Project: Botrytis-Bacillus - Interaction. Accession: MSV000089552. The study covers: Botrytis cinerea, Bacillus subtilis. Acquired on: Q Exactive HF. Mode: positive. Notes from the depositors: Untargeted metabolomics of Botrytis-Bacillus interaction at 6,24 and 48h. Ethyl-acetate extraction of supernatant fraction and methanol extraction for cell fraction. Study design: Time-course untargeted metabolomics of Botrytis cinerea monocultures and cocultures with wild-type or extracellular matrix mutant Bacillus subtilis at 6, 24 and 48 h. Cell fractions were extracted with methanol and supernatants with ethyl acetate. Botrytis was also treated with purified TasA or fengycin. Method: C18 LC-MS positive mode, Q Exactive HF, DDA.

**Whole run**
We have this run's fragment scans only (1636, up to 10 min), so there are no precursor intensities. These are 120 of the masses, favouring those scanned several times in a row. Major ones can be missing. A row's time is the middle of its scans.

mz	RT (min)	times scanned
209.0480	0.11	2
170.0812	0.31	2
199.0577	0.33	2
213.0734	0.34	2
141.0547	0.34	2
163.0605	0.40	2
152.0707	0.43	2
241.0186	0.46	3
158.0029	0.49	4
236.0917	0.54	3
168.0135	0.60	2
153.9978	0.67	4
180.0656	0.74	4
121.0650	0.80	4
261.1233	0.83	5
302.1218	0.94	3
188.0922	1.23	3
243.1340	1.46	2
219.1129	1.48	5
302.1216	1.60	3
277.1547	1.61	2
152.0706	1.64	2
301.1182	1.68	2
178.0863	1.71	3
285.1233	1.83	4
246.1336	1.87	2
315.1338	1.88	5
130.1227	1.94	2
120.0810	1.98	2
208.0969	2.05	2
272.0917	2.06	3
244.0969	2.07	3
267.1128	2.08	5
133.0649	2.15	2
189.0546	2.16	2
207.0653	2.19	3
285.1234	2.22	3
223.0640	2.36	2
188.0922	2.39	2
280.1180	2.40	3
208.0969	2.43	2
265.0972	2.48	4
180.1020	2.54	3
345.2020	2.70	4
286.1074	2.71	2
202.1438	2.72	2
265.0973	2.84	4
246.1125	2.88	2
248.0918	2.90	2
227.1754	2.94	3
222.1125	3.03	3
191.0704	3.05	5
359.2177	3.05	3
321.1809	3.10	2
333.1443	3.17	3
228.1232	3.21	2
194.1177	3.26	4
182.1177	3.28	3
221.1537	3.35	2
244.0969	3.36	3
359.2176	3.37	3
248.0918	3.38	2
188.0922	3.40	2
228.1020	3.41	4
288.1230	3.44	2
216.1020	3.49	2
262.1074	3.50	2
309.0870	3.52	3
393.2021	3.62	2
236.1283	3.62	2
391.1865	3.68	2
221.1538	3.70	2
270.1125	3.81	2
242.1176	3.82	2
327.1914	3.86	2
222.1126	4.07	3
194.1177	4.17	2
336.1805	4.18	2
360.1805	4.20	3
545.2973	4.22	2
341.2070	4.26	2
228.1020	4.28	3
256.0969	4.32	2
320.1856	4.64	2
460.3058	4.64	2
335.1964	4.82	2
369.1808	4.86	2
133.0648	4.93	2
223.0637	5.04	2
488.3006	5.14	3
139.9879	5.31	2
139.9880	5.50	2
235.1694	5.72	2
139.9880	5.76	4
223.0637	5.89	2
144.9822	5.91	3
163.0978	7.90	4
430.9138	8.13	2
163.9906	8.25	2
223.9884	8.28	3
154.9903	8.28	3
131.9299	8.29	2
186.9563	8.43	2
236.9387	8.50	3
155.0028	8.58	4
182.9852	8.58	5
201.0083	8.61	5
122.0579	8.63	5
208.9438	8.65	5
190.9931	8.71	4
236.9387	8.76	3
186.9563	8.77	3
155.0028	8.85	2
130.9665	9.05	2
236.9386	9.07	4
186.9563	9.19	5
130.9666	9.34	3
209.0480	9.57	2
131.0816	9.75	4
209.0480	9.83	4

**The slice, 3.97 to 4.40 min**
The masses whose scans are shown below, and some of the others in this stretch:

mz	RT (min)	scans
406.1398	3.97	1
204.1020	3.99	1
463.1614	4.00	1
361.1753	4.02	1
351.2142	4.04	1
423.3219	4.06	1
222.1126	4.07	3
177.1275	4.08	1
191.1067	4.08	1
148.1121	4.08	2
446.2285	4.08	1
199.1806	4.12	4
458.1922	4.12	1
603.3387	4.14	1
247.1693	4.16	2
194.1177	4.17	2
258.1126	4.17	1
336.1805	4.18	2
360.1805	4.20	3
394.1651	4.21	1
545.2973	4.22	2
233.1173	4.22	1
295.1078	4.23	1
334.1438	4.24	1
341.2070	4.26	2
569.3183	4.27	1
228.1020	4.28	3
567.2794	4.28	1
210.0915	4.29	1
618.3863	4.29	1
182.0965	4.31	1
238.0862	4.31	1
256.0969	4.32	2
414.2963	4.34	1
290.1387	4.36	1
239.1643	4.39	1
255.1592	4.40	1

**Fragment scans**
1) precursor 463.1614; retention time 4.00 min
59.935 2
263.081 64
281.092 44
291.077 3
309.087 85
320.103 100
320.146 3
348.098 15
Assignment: Ion C24H23N4O6+, likely [M+H]+ of C24H22N4O6; structure open.
Chance of each structure for C24H22N4O6 [M+H]+:
  20% O=C(NCC(=O)N1CCCC1C(=O)O)c1cc2c([nH]c3ccccc32)c(-c2ccc(CO)o2)n1 (in silico)
  80% none of these
Peak formulas, by exact mass:
  263.081 C16H11N2O2+
  281.092 C16H13N2O3+
  309.087 C17H13N2O4+
  320.103 C18H14N3O3+
  348.098 C19H14N3O4+

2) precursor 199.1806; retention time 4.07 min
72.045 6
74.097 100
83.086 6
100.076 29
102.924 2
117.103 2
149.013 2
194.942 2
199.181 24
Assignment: Ion C11H23N2O+, likely [M+H]+ of C11H22N2O; structure open.
Chance of each structure for C11H22N2O [M+H]+:
  20% 3-cyclohexyl-1,1-diethylurea, CCN(CC)C(=O)NC1CCCCC1
  80% none of these
Peak formulas, by exact mass:
  72.045 C3H6NO+
  74.097 C4H12N+
  83.086 C6H11+
  100.076 C5H10NO+ (loss of C6H13N)
  199.181 C11H23N2O+ (precursor)

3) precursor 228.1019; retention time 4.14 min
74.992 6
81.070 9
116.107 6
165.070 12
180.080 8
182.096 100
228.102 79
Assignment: Composition C14H14NO2+; not identified further.
Peak formulas, by exact mass:
  81.070 C6H9+
  165.070 C13H9+ (loss of CH5NO2)
  182.096 C13H12N+ (loss of CH2O2)
  228.102 C14H14NO2+ (precursor)

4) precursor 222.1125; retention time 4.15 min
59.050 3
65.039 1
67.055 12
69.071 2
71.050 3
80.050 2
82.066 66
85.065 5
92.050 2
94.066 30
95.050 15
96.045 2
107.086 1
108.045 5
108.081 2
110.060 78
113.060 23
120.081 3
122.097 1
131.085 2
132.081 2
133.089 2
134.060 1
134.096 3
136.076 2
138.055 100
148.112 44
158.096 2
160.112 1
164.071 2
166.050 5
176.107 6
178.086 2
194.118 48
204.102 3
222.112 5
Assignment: Ion C12H16NO3+, likely [M+H]+ of C12H15NO3; structure open.
Chance of each structure for C12H15NO3 [M+H]+:
  24% CCC(C)C1C(=O)OCc2ccc(C=O)n21
  3% Cc1ccc(C=O)n1C1C(=O)OC(C)C1C (in silico)
  73% none of these
Peak formulas, by exact mass:
  67.055 C5H7+
  82.066 C5H8N+
  85.065 C5H9O+
  94.066 C6H8N+
  95.050 C6H7O+
  108.045 C6H6NO+
  110.060 C6H8NO+
  113.060 C6H9O2+
  138.055 C7H8NO2+ (loss of C5H8O)
  148.112 C10H14N+ (loss of C2H2O3)
  166.050 C8H8NO3+ (loss of C4H8)
  176.107 C11H14NO+ (loss of CH2O2)
  194.118 C11H16NO2+ (loss of CO)
  222.112 C12H16NO3+ (precursor)

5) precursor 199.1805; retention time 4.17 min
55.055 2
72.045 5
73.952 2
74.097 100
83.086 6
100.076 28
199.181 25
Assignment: Ion C11H23N2O+, likely [M+H]+ of C11H22N2O; structure open. Likely class: Organic carbonic acids and derivatives.
Chance of each structure for C11H22N2O [M+H]+:
  20% 3-cyclohexyl-1,1-diethylurea, CCN(CC)C(=O)NC1CCCCC1
  80% none of these
Peak formulas, by exact mass:
  72.045 C3H6NO+
  74.097 C4H12N+
  83.086 C6H11+
  100.076 C5H10NO+ (loss of C6H13N)
  199.181 C11H23N2O+ (precursor)

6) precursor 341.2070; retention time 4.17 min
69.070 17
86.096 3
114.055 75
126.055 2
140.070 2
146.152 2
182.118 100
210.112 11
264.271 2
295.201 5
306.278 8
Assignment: Ion C17H29N2O5+, likely [M+H]+ of C17H28N2O5; structure open. Likely class: Carboxylic acids and derivatives.
Peak formulas, by exact mass:
  69.070 C5H9+
  114.055 C5H8NO2+
  182.118 C10H16NO2+
  295.201 C16H27N2O3+ (loss of CH2O2)

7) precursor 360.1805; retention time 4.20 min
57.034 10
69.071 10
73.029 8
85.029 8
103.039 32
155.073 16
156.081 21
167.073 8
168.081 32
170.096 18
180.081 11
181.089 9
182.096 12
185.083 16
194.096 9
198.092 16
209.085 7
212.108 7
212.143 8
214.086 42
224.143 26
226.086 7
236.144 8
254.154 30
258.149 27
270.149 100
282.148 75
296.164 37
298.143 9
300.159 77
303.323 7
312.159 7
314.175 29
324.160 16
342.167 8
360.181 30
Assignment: Ion C20H26NO5+, likely [M+H]+ of C20H25NO5; structure open.
Peak formulas, by exact mass:
  57.034 C3H5O+
  69.071 C5H9+
  73.029 C3H5O2+
  85.029 C4H5O2+
  103.039 C4H7O3+
  155.073 C11H9N+•
  156.081 C11H10N+
  168.081 C12H10N+
  170.096 C12H12N+
  180.081 C13H10N+
  182.096 C13H12N+
  185.083 C12H11NO+•
  194.096 C14H12N+
  198.092 C13H12NO+
  212.108 C14H14NO+
  212.143 C15H18N+
  214.086 C13H12NO2+
  224.143 C16H18N+
  226.086 C14H12NO2+
  236.144 C17H18N+
  254.154 C17H20NO+
  258.149 C16H20NO2+
  270.149 C17H20NO2+ (loss of C3H6O3)
  282.148 C18H20NO2+ (loss of C2H6O3)
  296.164 C19H22NO2+ (loss of CH2O2 + H2O)
  300.159 C18H22NO3+ (loss of C2H4O2)
  314.175 C19H24NO3+ (loss of CH2O2)
  324.160 C20H22NO3+ (loss of 2 H2O)
  360.181 C20H26NO5+ (precursor)

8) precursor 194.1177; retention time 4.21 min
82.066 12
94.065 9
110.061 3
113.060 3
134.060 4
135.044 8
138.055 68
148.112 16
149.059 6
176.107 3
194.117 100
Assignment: Composition C11H16NO2+; not identified further. Possibly formed in the source.
Peak formulas, by exact mass:
  82.066 C5H8N+
  94.065 C6H8N+
  110.061 C6H8NO+ (loss of C5H8O)
  113.060 C6H9O2+ (loss of C5H7N)
  134.060 C8H8NO+ (loss of C3H8O)
  135.044 C8H7O2+ (loss of C3H9N)
  138.055 C7H8NO2+ (loss of C4H8)
  148.112 C10H14N+ (loss of CH2O2)
  149.059 C9H9O2+ (loss of C2H7N)
  176.107 C11H14NO+ (loss of H2O)
  194.117 C11H16NO2+ (precursor)

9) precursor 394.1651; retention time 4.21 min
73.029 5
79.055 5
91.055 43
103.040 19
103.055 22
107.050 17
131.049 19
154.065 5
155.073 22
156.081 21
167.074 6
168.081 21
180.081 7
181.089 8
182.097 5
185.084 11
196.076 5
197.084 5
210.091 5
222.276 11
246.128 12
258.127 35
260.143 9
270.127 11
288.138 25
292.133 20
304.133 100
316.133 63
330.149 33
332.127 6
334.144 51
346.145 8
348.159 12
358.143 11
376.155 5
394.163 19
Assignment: Composition C23H24NO5+; not identified further.
Peak formulas, by exact mass:
  73.029 C3H5O2+
  79.055 C6H7+
  91.055 C7H7+
  103.040 C4H7O3+
  103.055 C8H7+
  107.050 C7H7O+
  131.049 C9H7O+
  154.065 C11H8N+
  155.073 C11H9N+•
  156.081 C11H10N+
  168.081 C12H10N+
  180.081 C13H10N+
  182.097 C13H12N+
  185.084 C12H11NO+•
  196.076 C13H10NO+
  210.091 C14H12NO+
  246.128 C18H16N+
  258.127 C19H16N+
  260.143 C19H18N+
  270.127 C20H16N+
  288.138 C20H18NO+
  292.133 C19H18NO2+
  304.133 C20H18NO2+ (loss of C3H6O3)
  316.133 C21H18NO2+ (loss of C2H6O3)
  330.149 C22H20NO2+ (loss of CH2O2 + H2O)
  334.144 C21H20NO3+ (loss of C2H4O2)
  346.145 C22H20NO3+ (loss of CH4O2)
  348.159 C22H22NO3+ (loss of CH2O2)
  358.143 C23H20NO3+ (loss of 2 H2O)
  376.155 C23H22NO4+ (loss of H2O)
  394.163 C23H24NO5+ (precursor)

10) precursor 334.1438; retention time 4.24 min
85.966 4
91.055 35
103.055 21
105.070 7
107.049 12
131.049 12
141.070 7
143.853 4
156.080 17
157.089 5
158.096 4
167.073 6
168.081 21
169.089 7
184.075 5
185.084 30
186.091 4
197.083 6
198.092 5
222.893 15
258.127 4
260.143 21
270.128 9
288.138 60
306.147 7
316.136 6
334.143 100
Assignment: Composition C21H20NO3+; not identified further.
Peak formulas, by exact mass:
  91.055 C7H7+
  103.055 C8H7+
  105.070 C8H9+
  107.049 C7H7O+
  131.049 C9H7O+
  141.070 C11H9+
  156.080 C11H10N+
  167.073 C12H9N+•
  168.081 C12H10N+
  169.089 C12H11N+•
  185.084 C12H11NO+•
  186.091 C12H12NO+
  197.083 C13H11NO+•
  198.092 C13H12NO+
  258.127 C19H16N+ (loss of C2H4O3)
  260.143 C19H18N+ (loss of C2H2O3)
  270.128 C20H16N+ (loss of CH2O2 + H2O)
  288.138 C20H18NO+ (loss of CH2O2)
  334.143 C21H20NO3+ (precursor)

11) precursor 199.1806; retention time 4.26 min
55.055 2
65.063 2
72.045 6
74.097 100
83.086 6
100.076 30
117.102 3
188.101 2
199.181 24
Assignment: Ion C11H23N2O+, likely [M+H]+ of C11H22N2O; structure open. Likely class: Organic carbonic acids and derivatives.
Chance of each structure for C11H22N2O [M+H]+:
  20% 3-cyclohexyl-1,1-diethylurea, CCN(CC)C(=O)NC1CCCCC1
  80% none of these
Peak formulas, by exact mass:
  72.045 C3H6NO+
  74.097 C4H12N+
  83.086 C6H11+
  100.076 C5H10NO+ (loss of C6H13N)
  199.181 C11H23N2O+ (precursor)

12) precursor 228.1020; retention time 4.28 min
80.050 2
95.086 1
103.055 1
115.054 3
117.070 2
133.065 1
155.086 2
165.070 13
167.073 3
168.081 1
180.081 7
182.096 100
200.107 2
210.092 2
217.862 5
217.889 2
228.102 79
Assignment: Composition C14H14NO2+; not identified further.
Peak formulas, by exact mass:
  165.070 C13H9+ (loss of CH5NO2)
  180.081 C13H10N+ (loss of CH4O2)
  182.096 C13H12N+ (loss of CH2O2)
  228.102 C14H14NO2+ (precursor)

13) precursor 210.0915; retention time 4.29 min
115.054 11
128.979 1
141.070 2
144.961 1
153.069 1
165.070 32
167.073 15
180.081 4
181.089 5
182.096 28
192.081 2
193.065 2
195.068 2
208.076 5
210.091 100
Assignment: Composition C14H12NO+; not identified further.
Peak formulas, by exact mass:
  115.054 C9H7+ (loss of C5H5NO)
  141.070 C11H9+ (loss of C3H3NO)
  165.070 C13H9+ (loss of CH3NO)
  167.073 C12H9N+•
  180.081 C13H10N+ (loss of CH2O)
  181.089 C13H11N+•
  182.096 C13H12N+ (loss of CO)
  192.081 C14H10N+ (loss of H2O)
  193.065 C14H9O+ (loss of NH3)
  210.091 C14H12NO+ (precursor)

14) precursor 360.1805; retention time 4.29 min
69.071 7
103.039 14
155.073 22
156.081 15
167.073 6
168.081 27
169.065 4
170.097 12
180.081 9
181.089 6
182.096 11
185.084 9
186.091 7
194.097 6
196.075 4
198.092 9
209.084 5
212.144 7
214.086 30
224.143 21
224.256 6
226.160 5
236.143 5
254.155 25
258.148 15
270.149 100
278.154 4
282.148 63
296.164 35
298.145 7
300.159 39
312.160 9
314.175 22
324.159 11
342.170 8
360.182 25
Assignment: Ion C20H26NO5+, likely [M+H]+ of C20H25NO5; structure open.
Peak formulas, by exact mass:
  69.071 C5H9+
  103.039 C4H7O3+
  155.073 C11H9N+•
  156.081 C11H10N+
  168.081 C12H10N+
  169.065 C12H9O+
  170.097 C12H12N+
  180.081 C13H10N+
  182.096 C13H12N+
  186.091 C12H12NO+
  194.097 C14H12N+
  196.075 C13H10NO+
  198.092 C13H12NO+
  212.144 C15H18N+
  214.086 C13H12NO2+
  224.143 C16H18N+
  226.160 C16H20N+
  236.143 C17H18N+
  254.155 C17H20NO+
  270.149 C17H20NO2+ (loss of C3H6O3)
  278.154 C19H20NO+
  282.148 C18H20NO2+ (loss of C2H6O3)
  298.145 C18H20NO3+ (loss of C2H6O2)
  300.159 C18H22NO3+ (loss of C2H4O2)
  312.160 C19H22NO3+ (loss of CH4O2)
  314.175 C19H24NO3+ (loss of CH2O2)
  324.159 C20H22NO3+ (loss of 2 H2O)
  342.170 C20H24NO4+ (loss of H2O)
  360.182 C20H26NO5+ (precursor)

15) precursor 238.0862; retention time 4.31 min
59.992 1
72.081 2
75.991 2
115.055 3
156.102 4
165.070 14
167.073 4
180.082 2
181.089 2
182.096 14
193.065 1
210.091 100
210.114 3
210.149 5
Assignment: Composition C15H12NO2+; not identified further.
Peak formulas, by exact mass:
  165.070 C13H9+ (loss of C2H3NO2)
  182.096 C13H12N+ (loss of C2O2)
  210.091 C14H12NO+ (loss of CO)

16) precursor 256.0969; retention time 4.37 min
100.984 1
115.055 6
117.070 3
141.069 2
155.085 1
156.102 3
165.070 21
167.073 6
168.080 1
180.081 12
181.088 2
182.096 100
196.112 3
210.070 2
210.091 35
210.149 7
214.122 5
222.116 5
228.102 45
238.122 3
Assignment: Ion C15H14NO3+, likely [M+H]+ of C15H13NO3; structure open.
Chance of each structure for C15H13NO3 [M+H]+:
  31% O=Cc1ccc2n1C(Cc1ccccc1)C(=O)OC2
  69% none of these
Peak formulas, by exact mass:
  115.055 C9H7+
  165.070 C13H9+ (loss of C2H5NO3)
  180.081 C13H10N+ (loss of C2H4O3)
  182.096 C13H12N+ (loss of C2H2O3)
  210.091 C14H12NO+ (loss of CH2O2)
  228.102 C14H14NO2+ (loss of CO)

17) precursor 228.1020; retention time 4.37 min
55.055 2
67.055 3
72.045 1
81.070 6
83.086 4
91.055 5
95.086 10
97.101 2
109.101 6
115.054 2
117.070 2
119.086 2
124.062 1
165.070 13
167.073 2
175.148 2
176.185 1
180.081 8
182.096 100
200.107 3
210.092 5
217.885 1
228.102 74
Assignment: Composition C14H14NO2+; not identified further.
Peak formulas, by exact mass:
  81.070 C6H9+
  91.055 C7H7+
  165.070 C13H9+ (loss of CH5NO2)
  180.081 C13H10N+ (loss of CH4O2)
  182.096 C13H12N+ (loss of CH2O2)
  210.092 C14H12NO+ (loss of H2O)
  228.102 C14H14NO2+ (precursor)

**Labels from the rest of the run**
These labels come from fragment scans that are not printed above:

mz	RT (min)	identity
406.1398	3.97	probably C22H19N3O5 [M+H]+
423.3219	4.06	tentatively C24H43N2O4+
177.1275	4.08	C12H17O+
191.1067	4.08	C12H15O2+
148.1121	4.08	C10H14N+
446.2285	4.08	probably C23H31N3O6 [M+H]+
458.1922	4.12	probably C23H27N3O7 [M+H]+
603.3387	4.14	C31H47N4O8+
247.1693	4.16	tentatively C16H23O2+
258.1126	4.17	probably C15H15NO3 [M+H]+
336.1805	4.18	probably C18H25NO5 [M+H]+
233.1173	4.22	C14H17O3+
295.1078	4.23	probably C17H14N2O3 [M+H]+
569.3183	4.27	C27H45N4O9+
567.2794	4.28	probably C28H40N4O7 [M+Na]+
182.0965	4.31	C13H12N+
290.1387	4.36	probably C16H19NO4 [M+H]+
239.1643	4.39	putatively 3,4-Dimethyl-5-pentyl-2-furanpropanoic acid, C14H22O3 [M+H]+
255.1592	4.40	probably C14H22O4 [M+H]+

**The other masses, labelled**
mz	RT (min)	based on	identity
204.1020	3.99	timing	probably [M+H-H2O]+ of the molecule that gives 222.1126 (C12H15NO3)
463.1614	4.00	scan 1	probably C24H22N4O6 [M+H]+
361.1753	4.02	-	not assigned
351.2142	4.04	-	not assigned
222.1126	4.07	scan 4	probably C12H15NO3 [M+H]+
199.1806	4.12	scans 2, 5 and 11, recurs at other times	probably C11H22N2O [M+H]+ (perhaps background, or a peak's tail)
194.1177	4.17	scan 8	C11H16NO2+
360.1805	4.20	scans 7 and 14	probably C20H25NO5 [M+H]+
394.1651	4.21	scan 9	C23H24NO5+
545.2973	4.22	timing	probably [M+H]+ of the molecule that gives 567.2794 (C28H40N4O7)
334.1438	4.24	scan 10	C21H20NO3+
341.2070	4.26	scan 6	probably C17H28N2O5 [M+H]+
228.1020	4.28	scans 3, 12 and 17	C14H14NO2+
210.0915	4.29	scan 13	C14H12NO+
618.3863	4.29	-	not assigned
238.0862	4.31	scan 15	C15H12NO2+
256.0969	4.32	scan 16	probably C15H13NO3 [M+H]+
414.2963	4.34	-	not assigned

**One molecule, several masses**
- At 4.07 min, 2 masses probably come from one molecule, C12H15NO3: 222.1126 [M+H]+ and 204.1020 [M+H-H2O]+.
- At 4.28 min, 2 masses probably come from one molecule, C28H40N4O7: 567.2794 [M+Na]+ and 545.2973 [M+H]+.